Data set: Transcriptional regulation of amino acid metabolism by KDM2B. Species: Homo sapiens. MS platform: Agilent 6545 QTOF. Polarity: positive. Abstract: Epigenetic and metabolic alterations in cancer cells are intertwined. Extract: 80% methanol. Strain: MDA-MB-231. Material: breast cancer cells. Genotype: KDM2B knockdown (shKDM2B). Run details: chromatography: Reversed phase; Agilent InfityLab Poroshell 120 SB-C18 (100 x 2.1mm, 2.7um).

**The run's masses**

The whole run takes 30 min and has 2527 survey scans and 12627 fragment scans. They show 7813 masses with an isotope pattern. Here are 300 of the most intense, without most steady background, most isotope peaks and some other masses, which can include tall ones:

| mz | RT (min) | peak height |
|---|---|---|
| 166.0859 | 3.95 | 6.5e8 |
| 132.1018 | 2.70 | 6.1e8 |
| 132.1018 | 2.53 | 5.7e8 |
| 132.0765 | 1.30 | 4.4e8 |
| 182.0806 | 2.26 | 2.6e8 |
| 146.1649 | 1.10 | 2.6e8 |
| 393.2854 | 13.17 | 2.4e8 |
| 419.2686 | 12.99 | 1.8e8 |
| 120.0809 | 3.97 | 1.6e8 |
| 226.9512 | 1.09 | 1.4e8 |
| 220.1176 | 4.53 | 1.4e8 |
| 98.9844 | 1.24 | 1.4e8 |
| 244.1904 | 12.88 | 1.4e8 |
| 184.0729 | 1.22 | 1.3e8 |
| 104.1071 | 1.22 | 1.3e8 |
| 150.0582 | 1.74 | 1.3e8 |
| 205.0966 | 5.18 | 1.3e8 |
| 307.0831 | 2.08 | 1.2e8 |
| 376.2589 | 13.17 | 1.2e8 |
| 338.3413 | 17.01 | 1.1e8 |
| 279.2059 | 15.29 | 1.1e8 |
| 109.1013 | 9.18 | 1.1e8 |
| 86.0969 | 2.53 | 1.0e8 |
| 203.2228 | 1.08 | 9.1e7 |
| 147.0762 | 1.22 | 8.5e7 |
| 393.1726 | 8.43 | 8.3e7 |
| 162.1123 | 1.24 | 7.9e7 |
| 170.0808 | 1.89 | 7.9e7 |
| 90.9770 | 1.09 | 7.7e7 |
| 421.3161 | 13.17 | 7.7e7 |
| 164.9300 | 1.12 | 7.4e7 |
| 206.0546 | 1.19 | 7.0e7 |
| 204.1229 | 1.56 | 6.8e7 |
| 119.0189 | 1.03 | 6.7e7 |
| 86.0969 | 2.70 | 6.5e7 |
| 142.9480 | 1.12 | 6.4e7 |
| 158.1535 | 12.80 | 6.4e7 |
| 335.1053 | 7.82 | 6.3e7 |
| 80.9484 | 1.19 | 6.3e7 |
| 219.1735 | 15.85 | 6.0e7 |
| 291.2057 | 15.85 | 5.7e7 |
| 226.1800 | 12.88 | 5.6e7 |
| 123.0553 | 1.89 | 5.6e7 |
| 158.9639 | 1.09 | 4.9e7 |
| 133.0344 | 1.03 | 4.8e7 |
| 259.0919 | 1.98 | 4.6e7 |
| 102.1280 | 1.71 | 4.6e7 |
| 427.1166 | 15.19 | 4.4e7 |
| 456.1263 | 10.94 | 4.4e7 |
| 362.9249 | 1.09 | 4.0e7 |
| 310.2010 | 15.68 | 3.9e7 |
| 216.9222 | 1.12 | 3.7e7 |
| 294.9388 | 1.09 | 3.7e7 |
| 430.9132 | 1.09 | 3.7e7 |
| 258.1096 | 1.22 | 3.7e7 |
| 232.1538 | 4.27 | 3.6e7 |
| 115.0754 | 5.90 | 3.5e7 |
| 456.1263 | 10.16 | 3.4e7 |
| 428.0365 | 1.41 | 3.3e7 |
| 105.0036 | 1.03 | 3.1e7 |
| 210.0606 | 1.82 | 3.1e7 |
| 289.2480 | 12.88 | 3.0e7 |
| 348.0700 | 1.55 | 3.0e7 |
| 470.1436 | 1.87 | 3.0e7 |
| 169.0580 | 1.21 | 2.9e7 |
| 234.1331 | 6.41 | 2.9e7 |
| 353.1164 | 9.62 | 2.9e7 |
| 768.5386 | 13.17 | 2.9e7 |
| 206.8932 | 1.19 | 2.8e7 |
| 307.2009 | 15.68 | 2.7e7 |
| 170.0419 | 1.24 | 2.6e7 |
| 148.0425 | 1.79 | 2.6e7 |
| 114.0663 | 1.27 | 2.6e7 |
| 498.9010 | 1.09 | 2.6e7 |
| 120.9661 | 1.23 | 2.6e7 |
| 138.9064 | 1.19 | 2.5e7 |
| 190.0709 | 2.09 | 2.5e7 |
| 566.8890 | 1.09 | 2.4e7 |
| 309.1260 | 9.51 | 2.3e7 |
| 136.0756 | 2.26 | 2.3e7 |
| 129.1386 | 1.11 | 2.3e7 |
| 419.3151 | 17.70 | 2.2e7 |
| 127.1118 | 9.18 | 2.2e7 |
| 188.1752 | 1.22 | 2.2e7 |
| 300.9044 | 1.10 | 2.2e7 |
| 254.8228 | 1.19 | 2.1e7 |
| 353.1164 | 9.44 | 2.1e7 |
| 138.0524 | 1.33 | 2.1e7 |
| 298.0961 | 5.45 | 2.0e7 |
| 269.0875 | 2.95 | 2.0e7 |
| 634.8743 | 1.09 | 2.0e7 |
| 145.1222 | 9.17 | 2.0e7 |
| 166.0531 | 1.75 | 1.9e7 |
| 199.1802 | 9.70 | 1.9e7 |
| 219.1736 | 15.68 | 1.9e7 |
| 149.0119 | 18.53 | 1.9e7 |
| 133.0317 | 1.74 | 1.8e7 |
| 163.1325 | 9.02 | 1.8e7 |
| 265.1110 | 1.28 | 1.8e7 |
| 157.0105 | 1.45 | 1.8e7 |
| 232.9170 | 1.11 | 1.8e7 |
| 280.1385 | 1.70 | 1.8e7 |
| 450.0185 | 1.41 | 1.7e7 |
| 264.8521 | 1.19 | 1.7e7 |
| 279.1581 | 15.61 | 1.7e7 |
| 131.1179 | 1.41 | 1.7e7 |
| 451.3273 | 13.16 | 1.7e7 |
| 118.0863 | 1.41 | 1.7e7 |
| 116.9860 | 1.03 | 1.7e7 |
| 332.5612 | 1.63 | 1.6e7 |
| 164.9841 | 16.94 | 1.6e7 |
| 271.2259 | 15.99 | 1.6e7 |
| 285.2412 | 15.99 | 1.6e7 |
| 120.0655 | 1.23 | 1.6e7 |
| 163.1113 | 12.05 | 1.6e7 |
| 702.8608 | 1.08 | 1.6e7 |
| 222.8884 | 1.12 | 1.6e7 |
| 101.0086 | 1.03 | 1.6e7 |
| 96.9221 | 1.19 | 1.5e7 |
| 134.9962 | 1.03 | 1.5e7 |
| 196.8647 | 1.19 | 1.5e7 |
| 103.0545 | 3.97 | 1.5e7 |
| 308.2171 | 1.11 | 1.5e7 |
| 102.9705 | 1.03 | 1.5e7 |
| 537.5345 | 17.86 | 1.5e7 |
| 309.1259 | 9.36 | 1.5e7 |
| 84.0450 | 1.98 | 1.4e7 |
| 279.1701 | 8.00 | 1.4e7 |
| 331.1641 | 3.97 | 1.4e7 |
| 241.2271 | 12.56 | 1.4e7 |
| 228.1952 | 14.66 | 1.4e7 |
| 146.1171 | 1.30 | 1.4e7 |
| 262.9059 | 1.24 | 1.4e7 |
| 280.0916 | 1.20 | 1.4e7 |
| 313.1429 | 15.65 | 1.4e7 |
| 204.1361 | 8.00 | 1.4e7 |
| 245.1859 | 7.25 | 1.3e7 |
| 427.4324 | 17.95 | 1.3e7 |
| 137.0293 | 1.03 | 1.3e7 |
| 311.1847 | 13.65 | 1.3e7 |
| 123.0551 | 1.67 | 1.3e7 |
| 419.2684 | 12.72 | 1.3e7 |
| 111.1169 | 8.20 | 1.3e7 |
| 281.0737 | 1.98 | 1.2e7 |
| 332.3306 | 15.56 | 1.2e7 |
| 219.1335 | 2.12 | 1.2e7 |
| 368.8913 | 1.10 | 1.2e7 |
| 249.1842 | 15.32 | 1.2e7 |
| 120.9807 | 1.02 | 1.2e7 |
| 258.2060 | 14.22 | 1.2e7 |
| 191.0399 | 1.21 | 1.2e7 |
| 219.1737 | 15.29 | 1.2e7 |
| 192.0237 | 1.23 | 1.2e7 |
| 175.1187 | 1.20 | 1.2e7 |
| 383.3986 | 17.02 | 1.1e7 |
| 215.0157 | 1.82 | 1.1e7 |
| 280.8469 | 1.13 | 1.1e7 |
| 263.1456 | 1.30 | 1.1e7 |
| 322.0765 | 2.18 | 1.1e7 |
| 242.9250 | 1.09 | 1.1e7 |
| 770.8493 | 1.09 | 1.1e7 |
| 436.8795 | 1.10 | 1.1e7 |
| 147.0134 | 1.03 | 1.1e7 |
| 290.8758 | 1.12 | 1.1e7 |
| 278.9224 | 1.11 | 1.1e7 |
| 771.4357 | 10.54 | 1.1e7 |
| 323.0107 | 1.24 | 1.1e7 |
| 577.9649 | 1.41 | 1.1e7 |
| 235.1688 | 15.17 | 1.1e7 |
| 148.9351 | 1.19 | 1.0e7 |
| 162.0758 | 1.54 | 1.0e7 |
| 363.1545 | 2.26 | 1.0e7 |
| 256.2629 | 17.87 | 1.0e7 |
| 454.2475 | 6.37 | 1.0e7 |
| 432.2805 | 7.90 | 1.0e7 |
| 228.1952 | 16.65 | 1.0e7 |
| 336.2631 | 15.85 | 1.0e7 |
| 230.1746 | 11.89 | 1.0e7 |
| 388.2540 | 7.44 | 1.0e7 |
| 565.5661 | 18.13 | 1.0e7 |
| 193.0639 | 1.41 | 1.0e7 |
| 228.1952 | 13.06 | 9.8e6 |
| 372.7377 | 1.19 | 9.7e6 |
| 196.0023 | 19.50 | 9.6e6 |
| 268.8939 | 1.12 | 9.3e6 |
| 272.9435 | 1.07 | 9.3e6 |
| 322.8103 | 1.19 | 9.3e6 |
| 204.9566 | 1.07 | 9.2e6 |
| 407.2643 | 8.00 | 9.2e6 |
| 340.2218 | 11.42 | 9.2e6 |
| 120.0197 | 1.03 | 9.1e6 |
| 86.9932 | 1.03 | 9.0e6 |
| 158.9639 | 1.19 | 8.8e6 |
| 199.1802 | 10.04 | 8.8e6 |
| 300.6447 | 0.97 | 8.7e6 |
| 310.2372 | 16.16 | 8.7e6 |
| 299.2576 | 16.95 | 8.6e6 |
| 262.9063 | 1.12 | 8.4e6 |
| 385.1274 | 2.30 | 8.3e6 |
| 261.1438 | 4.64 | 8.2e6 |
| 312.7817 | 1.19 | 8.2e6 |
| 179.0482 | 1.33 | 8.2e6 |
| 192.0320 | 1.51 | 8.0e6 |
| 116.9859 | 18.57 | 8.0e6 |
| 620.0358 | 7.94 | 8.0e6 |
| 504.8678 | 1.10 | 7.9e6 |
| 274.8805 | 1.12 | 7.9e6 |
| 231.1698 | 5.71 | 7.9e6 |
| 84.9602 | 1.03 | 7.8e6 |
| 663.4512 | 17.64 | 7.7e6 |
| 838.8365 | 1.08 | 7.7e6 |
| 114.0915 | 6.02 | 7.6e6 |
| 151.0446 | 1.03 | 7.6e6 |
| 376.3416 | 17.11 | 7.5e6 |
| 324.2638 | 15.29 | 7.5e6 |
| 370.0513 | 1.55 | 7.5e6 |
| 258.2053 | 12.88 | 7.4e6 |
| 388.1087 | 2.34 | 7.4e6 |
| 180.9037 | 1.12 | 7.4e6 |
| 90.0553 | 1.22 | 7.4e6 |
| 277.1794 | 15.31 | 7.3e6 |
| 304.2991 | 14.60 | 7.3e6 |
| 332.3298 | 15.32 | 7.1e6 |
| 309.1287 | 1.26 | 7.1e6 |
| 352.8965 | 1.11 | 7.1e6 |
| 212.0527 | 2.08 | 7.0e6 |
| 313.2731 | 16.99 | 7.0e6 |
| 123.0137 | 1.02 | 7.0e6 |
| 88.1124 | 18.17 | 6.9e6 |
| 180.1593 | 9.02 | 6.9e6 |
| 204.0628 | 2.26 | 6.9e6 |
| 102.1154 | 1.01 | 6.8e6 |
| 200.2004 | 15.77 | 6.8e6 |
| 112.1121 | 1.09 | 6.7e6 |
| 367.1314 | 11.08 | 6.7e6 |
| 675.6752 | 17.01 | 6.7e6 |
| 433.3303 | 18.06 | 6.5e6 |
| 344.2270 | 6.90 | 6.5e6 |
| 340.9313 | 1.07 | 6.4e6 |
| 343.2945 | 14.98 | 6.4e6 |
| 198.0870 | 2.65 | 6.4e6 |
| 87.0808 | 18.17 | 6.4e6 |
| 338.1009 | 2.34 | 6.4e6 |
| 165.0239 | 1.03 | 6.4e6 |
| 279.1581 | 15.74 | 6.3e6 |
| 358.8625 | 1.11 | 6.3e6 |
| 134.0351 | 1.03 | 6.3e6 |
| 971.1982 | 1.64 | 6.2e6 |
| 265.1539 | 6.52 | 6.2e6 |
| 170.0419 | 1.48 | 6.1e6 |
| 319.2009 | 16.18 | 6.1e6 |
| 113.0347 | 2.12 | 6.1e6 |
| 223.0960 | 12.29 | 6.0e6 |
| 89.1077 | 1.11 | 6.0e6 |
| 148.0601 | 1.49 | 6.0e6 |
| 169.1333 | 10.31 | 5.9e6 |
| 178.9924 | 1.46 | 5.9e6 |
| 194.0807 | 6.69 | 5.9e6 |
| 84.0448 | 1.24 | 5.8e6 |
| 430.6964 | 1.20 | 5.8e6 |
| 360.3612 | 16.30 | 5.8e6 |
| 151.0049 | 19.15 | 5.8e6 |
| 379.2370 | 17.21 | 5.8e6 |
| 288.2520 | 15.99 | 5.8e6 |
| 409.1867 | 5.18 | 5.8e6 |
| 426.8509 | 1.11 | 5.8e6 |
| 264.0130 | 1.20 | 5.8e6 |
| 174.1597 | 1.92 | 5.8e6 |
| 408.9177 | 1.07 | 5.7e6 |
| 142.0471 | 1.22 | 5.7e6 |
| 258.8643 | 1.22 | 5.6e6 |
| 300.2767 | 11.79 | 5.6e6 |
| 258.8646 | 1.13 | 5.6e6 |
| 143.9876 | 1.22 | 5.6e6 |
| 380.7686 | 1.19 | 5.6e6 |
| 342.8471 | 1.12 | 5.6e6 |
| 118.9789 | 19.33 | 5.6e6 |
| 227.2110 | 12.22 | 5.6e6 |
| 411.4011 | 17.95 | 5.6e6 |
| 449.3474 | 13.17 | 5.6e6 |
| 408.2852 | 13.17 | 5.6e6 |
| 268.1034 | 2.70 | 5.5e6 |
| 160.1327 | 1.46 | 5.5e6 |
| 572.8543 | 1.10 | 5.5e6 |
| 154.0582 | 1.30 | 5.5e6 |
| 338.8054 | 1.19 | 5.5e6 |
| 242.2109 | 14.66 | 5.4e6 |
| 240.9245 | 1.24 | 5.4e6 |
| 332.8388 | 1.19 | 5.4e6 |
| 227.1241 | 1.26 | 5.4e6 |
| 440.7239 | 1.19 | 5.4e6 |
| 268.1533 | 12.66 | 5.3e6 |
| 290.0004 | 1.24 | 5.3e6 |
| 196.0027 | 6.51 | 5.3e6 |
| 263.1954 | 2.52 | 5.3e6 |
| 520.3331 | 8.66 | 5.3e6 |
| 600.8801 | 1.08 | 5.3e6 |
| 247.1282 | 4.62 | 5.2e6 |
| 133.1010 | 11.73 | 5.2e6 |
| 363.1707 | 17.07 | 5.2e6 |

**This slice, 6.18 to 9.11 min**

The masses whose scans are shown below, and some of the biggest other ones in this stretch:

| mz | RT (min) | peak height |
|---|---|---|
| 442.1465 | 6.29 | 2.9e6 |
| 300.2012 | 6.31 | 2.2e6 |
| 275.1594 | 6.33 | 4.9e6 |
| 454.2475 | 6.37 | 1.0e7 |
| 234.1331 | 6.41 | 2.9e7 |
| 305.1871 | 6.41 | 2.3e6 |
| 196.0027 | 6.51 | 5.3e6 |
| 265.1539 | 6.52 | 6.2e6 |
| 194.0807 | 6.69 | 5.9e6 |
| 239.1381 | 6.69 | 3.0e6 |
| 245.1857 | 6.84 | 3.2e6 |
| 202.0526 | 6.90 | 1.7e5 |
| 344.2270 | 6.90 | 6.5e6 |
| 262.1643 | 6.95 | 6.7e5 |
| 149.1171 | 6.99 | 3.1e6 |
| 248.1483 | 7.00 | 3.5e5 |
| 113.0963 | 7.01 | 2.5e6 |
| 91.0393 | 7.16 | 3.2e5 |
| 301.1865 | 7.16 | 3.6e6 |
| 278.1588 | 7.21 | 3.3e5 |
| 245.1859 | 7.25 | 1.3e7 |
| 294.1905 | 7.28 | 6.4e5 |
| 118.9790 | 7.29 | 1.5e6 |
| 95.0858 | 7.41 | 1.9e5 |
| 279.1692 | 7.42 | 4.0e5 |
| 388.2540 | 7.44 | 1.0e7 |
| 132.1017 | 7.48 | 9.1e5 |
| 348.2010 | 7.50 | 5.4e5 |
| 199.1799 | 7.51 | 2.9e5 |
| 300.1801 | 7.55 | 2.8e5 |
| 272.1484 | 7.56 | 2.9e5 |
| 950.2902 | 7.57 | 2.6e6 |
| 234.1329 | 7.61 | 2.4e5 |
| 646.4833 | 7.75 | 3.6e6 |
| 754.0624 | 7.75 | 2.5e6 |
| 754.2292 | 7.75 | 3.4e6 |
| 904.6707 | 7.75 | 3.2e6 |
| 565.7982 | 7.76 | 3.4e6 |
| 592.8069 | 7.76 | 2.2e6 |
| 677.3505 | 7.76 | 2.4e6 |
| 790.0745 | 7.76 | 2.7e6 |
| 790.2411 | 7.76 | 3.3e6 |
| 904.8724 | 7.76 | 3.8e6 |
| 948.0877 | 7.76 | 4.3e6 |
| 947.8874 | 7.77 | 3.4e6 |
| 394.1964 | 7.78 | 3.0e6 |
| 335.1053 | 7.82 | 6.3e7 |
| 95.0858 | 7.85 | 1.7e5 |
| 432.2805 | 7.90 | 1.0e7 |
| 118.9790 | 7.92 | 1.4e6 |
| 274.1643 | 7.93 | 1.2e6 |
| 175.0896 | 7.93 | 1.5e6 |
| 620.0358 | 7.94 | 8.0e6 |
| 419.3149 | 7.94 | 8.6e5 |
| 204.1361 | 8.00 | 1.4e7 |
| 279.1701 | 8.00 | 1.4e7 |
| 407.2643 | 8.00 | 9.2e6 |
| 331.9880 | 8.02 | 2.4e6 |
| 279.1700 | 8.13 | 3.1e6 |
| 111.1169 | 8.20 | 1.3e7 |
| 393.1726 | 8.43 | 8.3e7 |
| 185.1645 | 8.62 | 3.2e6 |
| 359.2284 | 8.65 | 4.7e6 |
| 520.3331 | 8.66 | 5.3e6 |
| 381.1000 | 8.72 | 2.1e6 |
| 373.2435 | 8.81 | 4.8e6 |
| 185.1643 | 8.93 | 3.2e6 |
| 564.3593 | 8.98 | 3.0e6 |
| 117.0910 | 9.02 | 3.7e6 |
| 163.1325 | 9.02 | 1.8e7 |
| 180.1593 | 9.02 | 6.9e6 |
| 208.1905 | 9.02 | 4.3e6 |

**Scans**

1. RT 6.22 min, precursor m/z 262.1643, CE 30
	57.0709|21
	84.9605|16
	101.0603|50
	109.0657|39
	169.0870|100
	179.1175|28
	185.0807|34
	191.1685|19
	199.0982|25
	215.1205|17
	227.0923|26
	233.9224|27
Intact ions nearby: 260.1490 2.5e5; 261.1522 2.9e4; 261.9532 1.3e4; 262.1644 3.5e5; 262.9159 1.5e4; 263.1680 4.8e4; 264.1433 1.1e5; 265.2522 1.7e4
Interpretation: Likely formula C12H20O5 ([M+NH4]+, ion C12H24NO5+).
Peak formulas, by exact mass:
185.0807 = C9H13O4+
169.0870 = C9H13O3+
109.0657 = C7H9O+
101.0603 = C5H9O2+
57.0709 = C4H9+

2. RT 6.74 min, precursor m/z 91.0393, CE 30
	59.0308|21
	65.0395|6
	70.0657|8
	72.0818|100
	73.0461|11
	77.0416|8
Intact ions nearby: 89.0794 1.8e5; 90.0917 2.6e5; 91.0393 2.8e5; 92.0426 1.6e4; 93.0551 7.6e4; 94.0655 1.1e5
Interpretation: Formula: undetermined. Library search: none.

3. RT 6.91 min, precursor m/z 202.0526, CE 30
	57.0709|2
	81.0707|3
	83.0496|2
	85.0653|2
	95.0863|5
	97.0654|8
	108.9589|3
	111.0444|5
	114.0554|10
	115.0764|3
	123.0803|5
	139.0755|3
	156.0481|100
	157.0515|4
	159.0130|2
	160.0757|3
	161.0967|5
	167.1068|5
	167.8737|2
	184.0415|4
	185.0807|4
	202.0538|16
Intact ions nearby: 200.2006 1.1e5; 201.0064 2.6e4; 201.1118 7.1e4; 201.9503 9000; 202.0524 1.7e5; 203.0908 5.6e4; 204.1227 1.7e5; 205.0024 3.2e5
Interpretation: Likely formula C8H11NO3S ([M+H]+, ion C8H12NO3S+).
Peak formulas, by exact mass:
202.0538 = C8H12NO3S+ precursor
156.0481 = C7H10NOS+ loss of CH2O2
123.0803 = C8H11O+ loss of HNO2S
114.0554 = C5H8NO2+ loss of C3H4OS
111.0444 = C6H7O2+ loss of C2H5NOS
97.0654 = C6H9O+
95.0863 = C7H11+

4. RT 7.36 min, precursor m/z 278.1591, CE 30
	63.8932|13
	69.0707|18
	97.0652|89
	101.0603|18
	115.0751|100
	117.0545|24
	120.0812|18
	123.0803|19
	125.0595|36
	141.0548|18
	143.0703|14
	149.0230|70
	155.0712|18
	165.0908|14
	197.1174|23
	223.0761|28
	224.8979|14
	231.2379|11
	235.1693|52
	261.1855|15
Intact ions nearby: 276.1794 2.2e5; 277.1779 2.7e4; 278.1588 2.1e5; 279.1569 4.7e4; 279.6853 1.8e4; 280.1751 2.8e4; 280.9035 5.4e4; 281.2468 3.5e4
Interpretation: Ion formula probably C12H24NO6+.
Peak formulas, by exact mass:
197.1174 = C11H17O3+
165.0908 = C10H13O2+
149.0230 = C8H5O3+
143.0703 = C7H11O3+
141.0548 = C7H9O3+
125.0595 = C7H9O2+
123.0803 = C8H11O+
117.0545 = C5H9O3+
115.0751 = C6H11O2+
101.0603 = C5H9O2+
97.0652 = C6H9O+
69.0707 = C5H9+

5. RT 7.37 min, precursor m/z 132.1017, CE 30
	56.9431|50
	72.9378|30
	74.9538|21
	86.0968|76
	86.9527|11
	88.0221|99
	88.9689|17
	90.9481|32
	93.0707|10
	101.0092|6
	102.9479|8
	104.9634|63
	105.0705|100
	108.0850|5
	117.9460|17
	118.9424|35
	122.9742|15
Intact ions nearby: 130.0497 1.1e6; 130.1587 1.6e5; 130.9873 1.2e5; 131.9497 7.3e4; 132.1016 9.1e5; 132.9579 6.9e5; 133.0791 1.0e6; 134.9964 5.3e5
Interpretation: The ion is C6H14NO2+. Some main peaks are unassigned, so the spectrum may be mixed.

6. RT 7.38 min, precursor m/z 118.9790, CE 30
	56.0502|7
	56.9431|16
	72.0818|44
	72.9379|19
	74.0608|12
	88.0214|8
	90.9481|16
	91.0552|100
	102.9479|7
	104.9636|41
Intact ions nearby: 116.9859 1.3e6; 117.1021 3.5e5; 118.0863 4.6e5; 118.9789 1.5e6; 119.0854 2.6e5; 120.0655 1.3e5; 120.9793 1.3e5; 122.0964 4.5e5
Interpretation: Likely inorganic or metal-containing ion. This scan alone may not settle the call.

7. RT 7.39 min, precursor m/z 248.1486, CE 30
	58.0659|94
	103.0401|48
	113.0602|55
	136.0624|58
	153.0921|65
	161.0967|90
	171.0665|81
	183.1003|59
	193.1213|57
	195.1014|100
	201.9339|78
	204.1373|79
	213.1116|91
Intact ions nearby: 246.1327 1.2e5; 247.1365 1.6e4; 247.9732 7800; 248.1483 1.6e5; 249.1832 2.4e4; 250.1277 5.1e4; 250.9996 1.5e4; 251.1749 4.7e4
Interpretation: Ion formula probably C11H22NO5+.
Peak formulas, by exact mass:
195.1014 = C11H15O3+ loss of 2 H2O + NH3
171.0665 = C8H11O4+
153.0921 = C9H13O2+
113.0602 = C6H9O2+
103.0401 = C4H7O3+
58.0659 = C3H8N+
Possible structures for C11H18O5 [M+NH4]+ (probability):
Necpyrone D, CCC(O)CC(O)C1CC(OC)=CC(=O)O1 (7%)
COC12CCC(O1)C(C)(CCC(=O)O)OC2 (6%)
other (87%)

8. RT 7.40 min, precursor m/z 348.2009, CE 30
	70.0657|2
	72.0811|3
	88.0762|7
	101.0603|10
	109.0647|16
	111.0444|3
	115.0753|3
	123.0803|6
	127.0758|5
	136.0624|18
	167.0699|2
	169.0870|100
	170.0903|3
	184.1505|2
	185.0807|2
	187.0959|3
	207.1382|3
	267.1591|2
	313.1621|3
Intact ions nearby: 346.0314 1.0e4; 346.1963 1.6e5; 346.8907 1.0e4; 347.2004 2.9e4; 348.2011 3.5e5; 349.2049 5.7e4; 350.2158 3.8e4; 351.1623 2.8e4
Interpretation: Likely formula C16H26O7 ([M+NH4]+, ion C16H30NO7+). This scan alone may not settle the call.
Peak formulas, by exact mass:
169.0870 = C9H13O3+
127.0758 = C7H11O2+
123.0803 = C8H11O+
109.0647 = C7H9O+
101.0603 = C5H9O2+

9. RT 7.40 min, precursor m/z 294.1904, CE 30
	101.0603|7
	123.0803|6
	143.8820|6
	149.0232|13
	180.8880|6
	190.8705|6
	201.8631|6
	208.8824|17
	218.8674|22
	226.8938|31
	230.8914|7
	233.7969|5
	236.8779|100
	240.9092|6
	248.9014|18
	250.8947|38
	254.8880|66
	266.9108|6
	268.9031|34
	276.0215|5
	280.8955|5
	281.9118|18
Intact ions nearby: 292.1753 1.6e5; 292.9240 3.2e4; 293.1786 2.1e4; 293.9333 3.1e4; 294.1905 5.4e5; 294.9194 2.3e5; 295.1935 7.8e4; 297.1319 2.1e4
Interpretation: Likely inorganic or metal-containing ion.

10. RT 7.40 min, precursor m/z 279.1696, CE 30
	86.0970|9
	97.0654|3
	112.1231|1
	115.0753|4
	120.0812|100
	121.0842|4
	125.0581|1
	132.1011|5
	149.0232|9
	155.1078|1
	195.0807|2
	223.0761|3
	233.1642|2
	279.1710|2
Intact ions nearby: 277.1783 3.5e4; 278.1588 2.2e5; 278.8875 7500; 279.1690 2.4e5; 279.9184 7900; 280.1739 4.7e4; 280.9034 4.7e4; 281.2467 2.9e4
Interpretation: H-Phe-Leu-OH, C15H22N2O3, [M+H]+, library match (level 2). SMILES CC(C)CC(NC(=O)C(N)Cc1ccccc1)C(=O)O Alternative with the same formula: Phenylalanylisoleucine (CCC(C)C(NC(=O)C(N)Cc1ccccc1)C(=O)O). Compound class: Carboxylic acids and derivatives.
Peak formulas, by exact mass:
279.1710 = C15H23N2O3+ precursor
120.0812 = C8H10N+
86.0970 = C5H12N+

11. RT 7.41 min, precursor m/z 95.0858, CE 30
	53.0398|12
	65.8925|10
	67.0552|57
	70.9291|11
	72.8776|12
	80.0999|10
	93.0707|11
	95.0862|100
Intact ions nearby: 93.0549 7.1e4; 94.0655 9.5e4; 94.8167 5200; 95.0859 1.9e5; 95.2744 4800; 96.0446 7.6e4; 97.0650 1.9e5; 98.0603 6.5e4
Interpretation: Losses from the precursor: C2H4 to 67.0552, C3H6 to 53.0398. Low-mass fragments fit 93.0707 C7H9+. Formula: undetermined. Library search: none.

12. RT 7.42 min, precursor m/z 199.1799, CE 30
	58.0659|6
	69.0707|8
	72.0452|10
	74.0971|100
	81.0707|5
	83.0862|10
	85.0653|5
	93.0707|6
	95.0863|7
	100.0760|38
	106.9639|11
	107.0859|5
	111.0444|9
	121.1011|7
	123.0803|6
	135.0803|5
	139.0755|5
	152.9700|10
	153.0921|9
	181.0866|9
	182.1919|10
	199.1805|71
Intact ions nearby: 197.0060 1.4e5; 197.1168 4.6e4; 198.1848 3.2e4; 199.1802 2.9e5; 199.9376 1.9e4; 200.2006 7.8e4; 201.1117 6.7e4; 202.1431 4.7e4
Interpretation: Likely formula C11H22N2O ([M+H]+, ion C11H23N2O+). Likely class: Organic carbonic acids and derivatives.
Peak formulas, by exact mass:
199.1805 = C11H23N2O+ precursor
121.1011 = C9H13+
107.0859 = C8H11+
100.0760 = C5H10NO+ loss of C6H13N
95.0863 = C7H11+
93.0707 = C7H9+
85.0653 = C5H9O+
83.0862 = C6H11+
81.0707 = C6H9+
74.0971 = C4H12N+
72.0452 = C3H6NO+
69.0707 = C5H9+
58.0659 = C3H8N+
Possible structures for C11H22N2O [M+H]+ (probability):
3-cyclohexyl-1,1-diethylurea, CCN(CC)C(=O)NC1CCCCC1 (16%)
other (84%)

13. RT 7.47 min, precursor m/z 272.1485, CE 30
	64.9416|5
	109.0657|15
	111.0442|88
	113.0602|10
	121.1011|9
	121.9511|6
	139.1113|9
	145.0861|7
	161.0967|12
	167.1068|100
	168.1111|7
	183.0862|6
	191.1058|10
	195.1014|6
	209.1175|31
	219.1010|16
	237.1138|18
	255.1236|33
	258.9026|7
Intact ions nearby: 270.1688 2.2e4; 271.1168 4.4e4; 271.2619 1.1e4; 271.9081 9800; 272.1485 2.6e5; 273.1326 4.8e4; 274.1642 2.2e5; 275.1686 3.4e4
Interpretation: Likely formula C13H18O5 ([M+NH4]+, ion C13H22NO5+).
Peak formulas, by exact mass:
255.1236 = C13H19O5+ loss of NH3
237.1138 = C13H17O4+ loss of H2O + NH3
209.1175 = C12H17O3+ loss of CH5NO2
195.1014 = C11H15O3+ loss of C2H7NO2
167.1068 = C10H15O2+
161.0967 = C11H13O+
145.0861 = C7H13O3+
139.1113 = C9H15O+
121.1011 = C9H13+
113.0602 = C6H9O2+
111.0442 = C6H7O2+
109.0657 = C7H9O+

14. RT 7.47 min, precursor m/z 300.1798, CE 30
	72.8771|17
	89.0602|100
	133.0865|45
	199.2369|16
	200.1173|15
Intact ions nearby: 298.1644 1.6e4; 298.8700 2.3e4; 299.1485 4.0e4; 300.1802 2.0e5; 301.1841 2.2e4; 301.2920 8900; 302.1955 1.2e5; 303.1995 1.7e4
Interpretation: The ion is C15H26NO5+.
Peak formulas, by exact mass:
133.0865 = C6H13O3+
89.0602 = C4H9O2+

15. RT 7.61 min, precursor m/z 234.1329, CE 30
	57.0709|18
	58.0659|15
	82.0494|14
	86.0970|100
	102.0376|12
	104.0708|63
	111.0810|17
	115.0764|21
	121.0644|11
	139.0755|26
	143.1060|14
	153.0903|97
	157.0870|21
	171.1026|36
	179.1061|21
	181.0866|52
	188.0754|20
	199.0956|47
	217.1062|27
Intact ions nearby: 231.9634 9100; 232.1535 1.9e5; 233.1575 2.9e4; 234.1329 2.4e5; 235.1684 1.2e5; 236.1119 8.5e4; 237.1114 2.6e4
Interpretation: The ion is C10H20NO5+.
Peak formulas, by exact mass:
181.0866 = C10H13O3+ loss of 2 H2O + NH3
171.1026 = C9H15O3+ loss of CH5NO2
157.0870 = C8H13O3+ loss of C2H7NO2
139.0755 = C8H11O2+
121.0644 = C8H9O+
115.0764 = C6H11O2+
111.0810 = C7H11O+
57.0709 = C4H9+

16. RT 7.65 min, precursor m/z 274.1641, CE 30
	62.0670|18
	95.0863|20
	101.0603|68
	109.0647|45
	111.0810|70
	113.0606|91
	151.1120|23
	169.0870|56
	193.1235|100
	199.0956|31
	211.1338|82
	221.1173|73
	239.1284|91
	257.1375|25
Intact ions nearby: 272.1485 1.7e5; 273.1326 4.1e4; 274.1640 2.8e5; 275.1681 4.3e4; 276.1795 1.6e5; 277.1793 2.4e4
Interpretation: The ion is C13H24NO5+.
Peak formulas, by exact mass:
239.1284 = C13H19O4+ loss of H2O + NH3
221.1173 = C13H17O3+ loss of 2 H2O + NH3
211.1338 = C12H19O3+ loss of CH5NO2
193.1235 = C12H17O2+
169.0870 = C9H13O3+
151.1120 = C10H15O+
113.0606 = C6H9O2+
111.0810 = C7H11O+
109.0647 = C7H9O+
101.0603 = C5H9O2+
95.0863 = C7H11+

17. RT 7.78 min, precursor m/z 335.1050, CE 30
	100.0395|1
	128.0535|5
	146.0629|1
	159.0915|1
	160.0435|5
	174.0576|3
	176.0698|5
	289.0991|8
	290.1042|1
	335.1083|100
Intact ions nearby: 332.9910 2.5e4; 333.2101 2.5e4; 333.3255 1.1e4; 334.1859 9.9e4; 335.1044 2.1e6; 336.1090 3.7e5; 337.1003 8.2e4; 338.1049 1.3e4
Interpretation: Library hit: Penicillin G; C16H18N2O4S; [M+H]+; CC1(C)SC2C(NC(=O)Cc3ccccc3)C(=O)N2C1C(=O)O. Compound class: Organic acids and derivatives > Carboxylic acids and derivatives.
Peak formulas, by exact mass:
335.1083 = C16H19N2O4S+ precursor
160.0435 = C6H10NO2S+
159.0915 = C10H11N2+
128.0535 = C6H10NS+
100.0395 = C4H6NO2+

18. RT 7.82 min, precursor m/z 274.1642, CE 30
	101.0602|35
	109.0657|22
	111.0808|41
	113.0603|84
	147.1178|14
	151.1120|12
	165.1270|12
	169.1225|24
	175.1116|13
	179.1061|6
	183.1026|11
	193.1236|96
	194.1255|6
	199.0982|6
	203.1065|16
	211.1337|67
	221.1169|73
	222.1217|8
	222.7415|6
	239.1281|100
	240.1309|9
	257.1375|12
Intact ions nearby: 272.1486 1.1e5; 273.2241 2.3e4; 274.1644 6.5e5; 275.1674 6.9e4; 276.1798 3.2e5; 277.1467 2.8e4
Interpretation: The ion is C13H24NO5+.
Peak formulas, by exact mass:
239.1281 = C13H19O4+ loss of H2O + NH3
211.1337 = C12H19O3+ loss of CH5NO2
203.1065 = C13H15O2+
193.1236 = C12H17O2+
183.1026 = C10H15O3+ loss of C3H9NO2
175.1116 = C12H15O+
169.1225 = C10H17O2+
165.1270 = C11H17O+
151.1120 = C10H15O+
147.1178 = C11H15+
113.0603 = C6H9O2+
111.0808 = C7H11O+
109.0657 = C7H9O+
101.0602 = C5H9O2+

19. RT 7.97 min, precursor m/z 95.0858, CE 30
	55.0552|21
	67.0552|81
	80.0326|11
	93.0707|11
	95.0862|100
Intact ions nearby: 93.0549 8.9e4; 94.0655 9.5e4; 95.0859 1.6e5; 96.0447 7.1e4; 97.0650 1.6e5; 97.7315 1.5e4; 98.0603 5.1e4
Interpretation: The ion is C7H11+.
Peak formulas, by exact mass:
95.0862 = C7H11+ precursor
67.0552 = C5H7+ loss of C2H4
55.0552 = C4H7+ loss of C3H4

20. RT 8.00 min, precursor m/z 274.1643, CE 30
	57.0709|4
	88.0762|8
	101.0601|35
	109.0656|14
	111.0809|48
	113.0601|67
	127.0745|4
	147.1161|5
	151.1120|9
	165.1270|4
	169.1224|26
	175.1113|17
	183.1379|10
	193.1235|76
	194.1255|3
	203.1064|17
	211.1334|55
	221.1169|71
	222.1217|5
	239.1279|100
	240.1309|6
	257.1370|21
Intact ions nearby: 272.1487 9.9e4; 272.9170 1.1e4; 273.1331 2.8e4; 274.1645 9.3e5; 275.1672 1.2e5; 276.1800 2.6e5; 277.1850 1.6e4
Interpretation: Likely formula C13H20O5 ([M+NH4]+, ion C13H24NO5+).
Peak formulas, by exact mass:
239.1279 = C13H19O4+ loss of H2O + NH3
211.1334 = C12H19O3+ loss of CH5NO2
203.1064 = C13H15O2+
193.1235 = C12H17O2+
183.1379 = C11H19O2+ loss of C2H5NO3
169.1224 = C10H17O2+
151.1120 = C10H15O+
113.0601 = C6H9O2+
111.0809 = C7H11O+
109.0656 = C7H9O+
101.0601 = C5H9O2+
Possible structures for C13H20O5 [M+NH4]+ (probability):
CC1CC(C)(C2OC(=O)C(C)C(O)C2C)OC1=O (37%)
CC(=O)C1(C)CC2(O)CC(C)(C(C)=O)OC2(C)O1 (8%)
other (55%)

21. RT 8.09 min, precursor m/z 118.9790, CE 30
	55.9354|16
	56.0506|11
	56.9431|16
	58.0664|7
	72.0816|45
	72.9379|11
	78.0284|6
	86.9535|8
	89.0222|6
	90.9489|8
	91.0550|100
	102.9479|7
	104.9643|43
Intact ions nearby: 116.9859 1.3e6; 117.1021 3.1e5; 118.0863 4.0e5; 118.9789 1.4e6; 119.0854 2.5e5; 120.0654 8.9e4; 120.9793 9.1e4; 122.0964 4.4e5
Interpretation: Likely inorganic or metal-containing ion. This scan alone may not settle the call.

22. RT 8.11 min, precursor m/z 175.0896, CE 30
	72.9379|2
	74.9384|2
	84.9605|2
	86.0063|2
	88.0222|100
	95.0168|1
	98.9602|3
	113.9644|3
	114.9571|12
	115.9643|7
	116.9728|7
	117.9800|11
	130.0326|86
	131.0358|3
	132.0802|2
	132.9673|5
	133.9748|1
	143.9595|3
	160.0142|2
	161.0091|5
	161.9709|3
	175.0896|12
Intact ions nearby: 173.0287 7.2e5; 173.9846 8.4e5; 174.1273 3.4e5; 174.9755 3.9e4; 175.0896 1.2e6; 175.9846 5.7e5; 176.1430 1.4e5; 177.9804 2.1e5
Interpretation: Likely formula C7H14N2OS ([M+H]+, ion C7H15N2OS+).
Peak formulas, by exact mass:
175.0896 = C7H15N2OS+ precursor
130.0326 = C5H8NOS+ loss of C2H7N
88.0222 = C3H6NS+ loss of C4H9NO
Possible structures for C7H14N2OS [M+H]+ (probability):
N,N-dimethylmorpholine-4-carbothioamide, CN(C)C(=S)N1CCOCC1 (37%)
other (63%)

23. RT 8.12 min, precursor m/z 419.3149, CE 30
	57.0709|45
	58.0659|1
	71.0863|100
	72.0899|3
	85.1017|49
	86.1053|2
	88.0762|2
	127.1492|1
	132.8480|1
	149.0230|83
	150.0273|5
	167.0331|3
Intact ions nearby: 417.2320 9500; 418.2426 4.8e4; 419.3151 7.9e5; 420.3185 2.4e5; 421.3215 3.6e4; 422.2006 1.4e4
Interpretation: Likely formula C26H42O4 ([M+H]+, ion C26H43O4+). The call may need more than this one scan.
Peak formulas, by exact mass:
149.0230 = C8H5O3+
85.1017 = C6H13+
71.0863 = C5H11+
57.0709 = C4H9+

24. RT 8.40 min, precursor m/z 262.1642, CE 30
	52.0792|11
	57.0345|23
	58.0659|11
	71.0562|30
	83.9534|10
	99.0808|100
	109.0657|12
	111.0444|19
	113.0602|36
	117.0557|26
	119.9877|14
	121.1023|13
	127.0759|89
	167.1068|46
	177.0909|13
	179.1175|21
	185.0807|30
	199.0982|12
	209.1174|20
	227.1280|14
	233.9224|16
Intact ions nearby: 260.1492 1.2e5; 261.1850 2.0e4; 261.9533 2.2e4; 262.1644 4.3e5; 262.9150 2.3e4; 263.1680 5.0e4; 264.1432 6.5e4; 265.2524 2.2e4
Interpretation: Likely formula C12H20O5 ([M+NH4]+, ion C12H24NO5+).
Peak formulas, by exact mass:
227.1280 = C12H19O4+ loss of H2O + NH3
209.1174 = C12H17O3+ loss of 2 H2O + NH3
185.0807 = C9H13O4+
177.0909 = C11H13O2+
167.1068 = C10H15O2+
127.0759 = C7H11O2+
121.1023 = C9H13+
117.0557 = C5H9O3+
113.0602 = C6H9O2+
111.0444 = C6H7O2+
109.0657 = C7H9O+
99.0808 = C6H11O+
57.0345 = C3H5O+

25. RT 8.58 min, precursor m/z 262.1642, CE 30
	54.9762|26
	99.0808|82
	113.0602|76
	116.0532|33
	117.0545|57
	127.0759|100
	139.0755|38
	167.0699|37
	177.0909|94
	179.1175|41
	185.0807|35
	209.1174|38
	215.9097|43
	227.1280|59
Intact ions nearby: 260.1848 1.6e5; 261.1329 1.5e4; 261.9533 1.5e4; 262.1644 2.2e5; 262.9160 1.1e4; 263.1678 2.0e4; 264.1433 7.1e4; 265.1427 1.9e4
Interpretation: Likely formula C12H20O5 ([M+NH4]+, ion C12H24NO5+).
Peak formulas, by exact mass:
227.1280 = C12H19O4+ loss of H2O + NH3
209.1174 = C12H17O3+ loss of 2 H2O + NH3
185.0807 = C9H13O4+
177.0909 = C11H13O2+
167.0699 = C9H11O3+
139.0755 = C8H11O2+
127.0759 = C7H11O2+
117.0545 = C5H9O3+
113.0602 = C6H9O2+
99.0808 = C6H11O+

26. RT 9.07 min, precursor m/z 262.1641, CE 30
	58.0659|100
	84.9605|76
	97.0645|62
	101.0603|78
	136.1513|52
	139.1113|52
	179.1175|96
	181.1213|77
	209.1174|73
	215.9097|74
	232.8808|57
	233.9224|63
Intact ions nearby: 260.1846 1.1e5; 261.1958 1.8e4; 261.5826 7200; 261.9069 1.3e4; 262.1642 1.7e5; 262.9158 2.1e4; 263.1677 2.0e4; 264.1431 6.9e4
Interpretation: Ion formula probably C12H24NO5+. This scan alone may not settle the call.

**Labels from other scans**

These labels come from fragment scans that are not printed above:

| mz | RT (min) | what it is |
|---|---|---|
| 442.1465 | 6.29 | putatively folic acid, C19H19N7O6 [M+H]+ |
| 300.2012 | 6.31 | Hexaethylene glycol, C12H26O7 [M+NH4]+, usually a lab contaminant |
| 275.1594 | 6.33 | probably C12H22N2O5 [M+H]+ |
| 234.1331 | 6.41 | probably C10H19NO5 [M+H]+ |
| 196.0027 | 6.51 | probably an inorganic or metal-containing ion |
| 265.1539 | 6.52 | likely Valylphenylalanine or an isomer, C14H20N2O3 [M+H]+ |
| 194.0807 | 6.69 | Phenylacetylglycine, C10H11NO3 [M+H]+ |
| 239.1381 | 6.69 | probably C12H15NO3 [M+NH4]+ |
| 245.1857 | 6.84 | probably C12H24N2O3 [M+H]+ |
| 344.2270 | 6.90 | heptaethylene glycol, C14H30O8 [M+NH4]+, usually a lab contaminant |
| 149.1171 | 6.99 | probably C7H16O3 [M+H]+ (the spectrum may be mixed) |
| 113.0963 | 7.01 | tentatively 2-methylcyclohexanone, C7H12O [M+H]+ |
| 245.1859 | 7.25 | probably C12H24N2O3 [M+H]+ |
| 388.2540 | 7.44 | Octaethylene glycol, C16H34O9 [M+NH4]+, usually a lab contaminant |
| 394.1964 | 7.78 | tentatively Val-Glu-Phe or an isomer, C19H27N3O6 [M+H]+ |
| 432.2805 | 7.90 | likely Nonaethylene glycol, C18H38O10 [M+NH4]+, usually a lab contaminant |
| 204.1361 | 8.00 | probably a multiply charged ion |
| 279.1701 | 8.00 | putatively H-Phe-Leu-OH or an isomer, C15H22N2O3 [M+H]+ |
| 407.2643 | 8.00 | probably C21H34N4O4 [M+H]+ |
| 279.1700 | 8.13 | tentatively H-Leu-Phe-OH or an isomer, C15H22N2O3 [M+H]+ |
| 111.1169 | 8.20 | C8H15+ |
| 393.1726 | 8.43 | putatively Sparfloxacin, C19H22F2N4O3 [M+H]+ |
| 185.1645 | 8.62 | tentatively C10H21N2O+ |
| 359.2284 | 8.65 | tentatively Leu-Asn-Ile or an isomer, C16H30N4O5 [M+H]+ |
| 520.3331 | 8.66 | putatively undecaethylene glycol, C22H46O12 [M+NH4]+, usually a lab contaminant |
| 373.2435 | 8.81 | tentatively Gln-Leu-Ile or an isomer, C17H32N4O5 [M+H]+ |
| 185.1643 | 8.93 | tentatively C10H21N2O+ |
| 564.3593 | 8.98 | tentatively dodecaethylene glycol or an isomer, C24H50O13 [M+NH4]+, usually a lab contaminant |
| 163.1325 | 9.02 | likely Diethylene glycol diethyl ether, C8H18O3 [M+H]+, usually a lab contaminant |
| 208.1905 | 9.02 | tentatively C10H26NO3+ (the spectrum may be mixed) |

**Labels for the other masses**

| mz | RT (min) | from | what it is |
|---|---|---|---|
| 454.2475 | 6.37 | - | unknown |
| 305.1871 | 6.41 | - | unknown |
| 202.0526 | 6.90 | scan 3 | probably C8H11NO3S [M+H]+ |
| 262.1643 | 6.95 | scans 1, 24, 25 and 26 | probably C12H20O5 [M+NH4]+ |
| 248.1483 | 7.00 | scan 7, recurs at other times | tentatively C11H22NO5+ (perhaps background, or a peak's tail) |
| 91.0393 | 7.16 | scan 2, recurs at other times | unknown (perhaps background, or a peak's tail) |
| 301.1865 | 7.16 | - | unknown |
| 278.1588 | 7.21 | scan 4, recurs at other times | tentatively C12H24NO6+ (perhaps background, or a peak's tail) |
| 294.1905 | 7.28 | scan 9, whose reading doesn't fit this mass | unknown |
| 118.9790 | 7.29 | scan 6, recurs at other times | probably an inorganic or metal-containing ion (perhaps background, or a peak's tail) |
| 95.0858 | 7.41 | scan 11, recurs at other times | unknown (perhaps background, or a peak's tail) |
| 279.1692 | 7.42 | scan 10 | putatively H-Phe-Leu-OH or an isomer, C15H22N2O3 [M+H]+ |
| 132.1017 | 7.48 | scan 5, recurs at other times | probably C6H14NO2+ (the spectrum may be mixed) (perhaps background, or a peak's tail) |
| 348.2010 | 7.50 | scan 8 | probably C16H26O7 [M+NH4]+ |
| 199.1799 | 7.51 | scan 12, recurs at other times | probably C11H22N2O [M+H]+ (perhaps background, or a peak's tail) |
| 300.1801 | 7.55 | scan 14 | C15H26NO5+ |
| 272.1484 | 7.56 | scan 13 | probably C13H18O5 [M+NH4]+ |
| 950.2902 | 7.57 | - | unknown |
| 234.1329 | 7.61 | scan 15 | C10H20NO5+ |
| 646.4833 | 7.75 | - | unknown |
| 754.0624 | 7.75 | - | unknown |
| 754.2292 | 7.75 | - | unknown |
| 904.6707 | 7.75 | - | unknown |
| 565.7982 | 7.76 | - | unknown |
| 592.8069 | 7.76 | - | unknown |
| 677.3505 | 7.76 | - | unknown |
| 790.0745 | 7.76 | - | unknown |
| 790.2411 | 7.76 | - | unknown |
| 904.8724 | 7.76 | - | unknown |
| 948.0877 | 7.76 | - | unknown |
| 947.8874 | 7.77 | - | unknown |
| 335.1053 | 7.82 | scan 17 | putatively Penicillin G, C16H18N2O4S [M+H]+ |
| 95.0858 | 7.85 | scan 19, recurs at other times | C7H11+ (perhaps background, or a peak's tail) |
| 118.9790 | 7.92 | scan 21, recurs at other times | probably an inorganic or metal-containing ion (perhaps background, or a peak's tail) |
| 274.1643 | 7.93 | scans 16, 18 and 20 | probably C13H20O5 [M+NH4]+ |
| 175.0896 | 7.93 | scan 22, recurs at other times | probably C7H14N2OS [M+H]+ (perhaps background, or a peak's tail) |
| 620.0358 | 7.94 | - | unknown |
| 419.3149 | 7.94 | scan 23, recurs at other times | probably C26H42O4 [M+H]+ (perhaps background, or a peak's tail) |
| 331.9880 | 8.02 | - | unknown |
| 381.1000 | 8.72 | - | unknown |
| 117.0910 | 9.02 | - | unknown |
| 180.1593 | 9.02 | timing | probably [M+NH4]+ of the molecule that gives 163.1325 (likely Diethylene glycol diethyl ether), usually a lab contaminant |

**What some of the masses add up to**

- At 9.02 min, 2 masses probably come from one molecule, likely Diethylene glycol diethyl ether (C8H18O3), usually a lab contaminant: 163.1325 [M+H]+ and 180.1593 [M+NH4]+.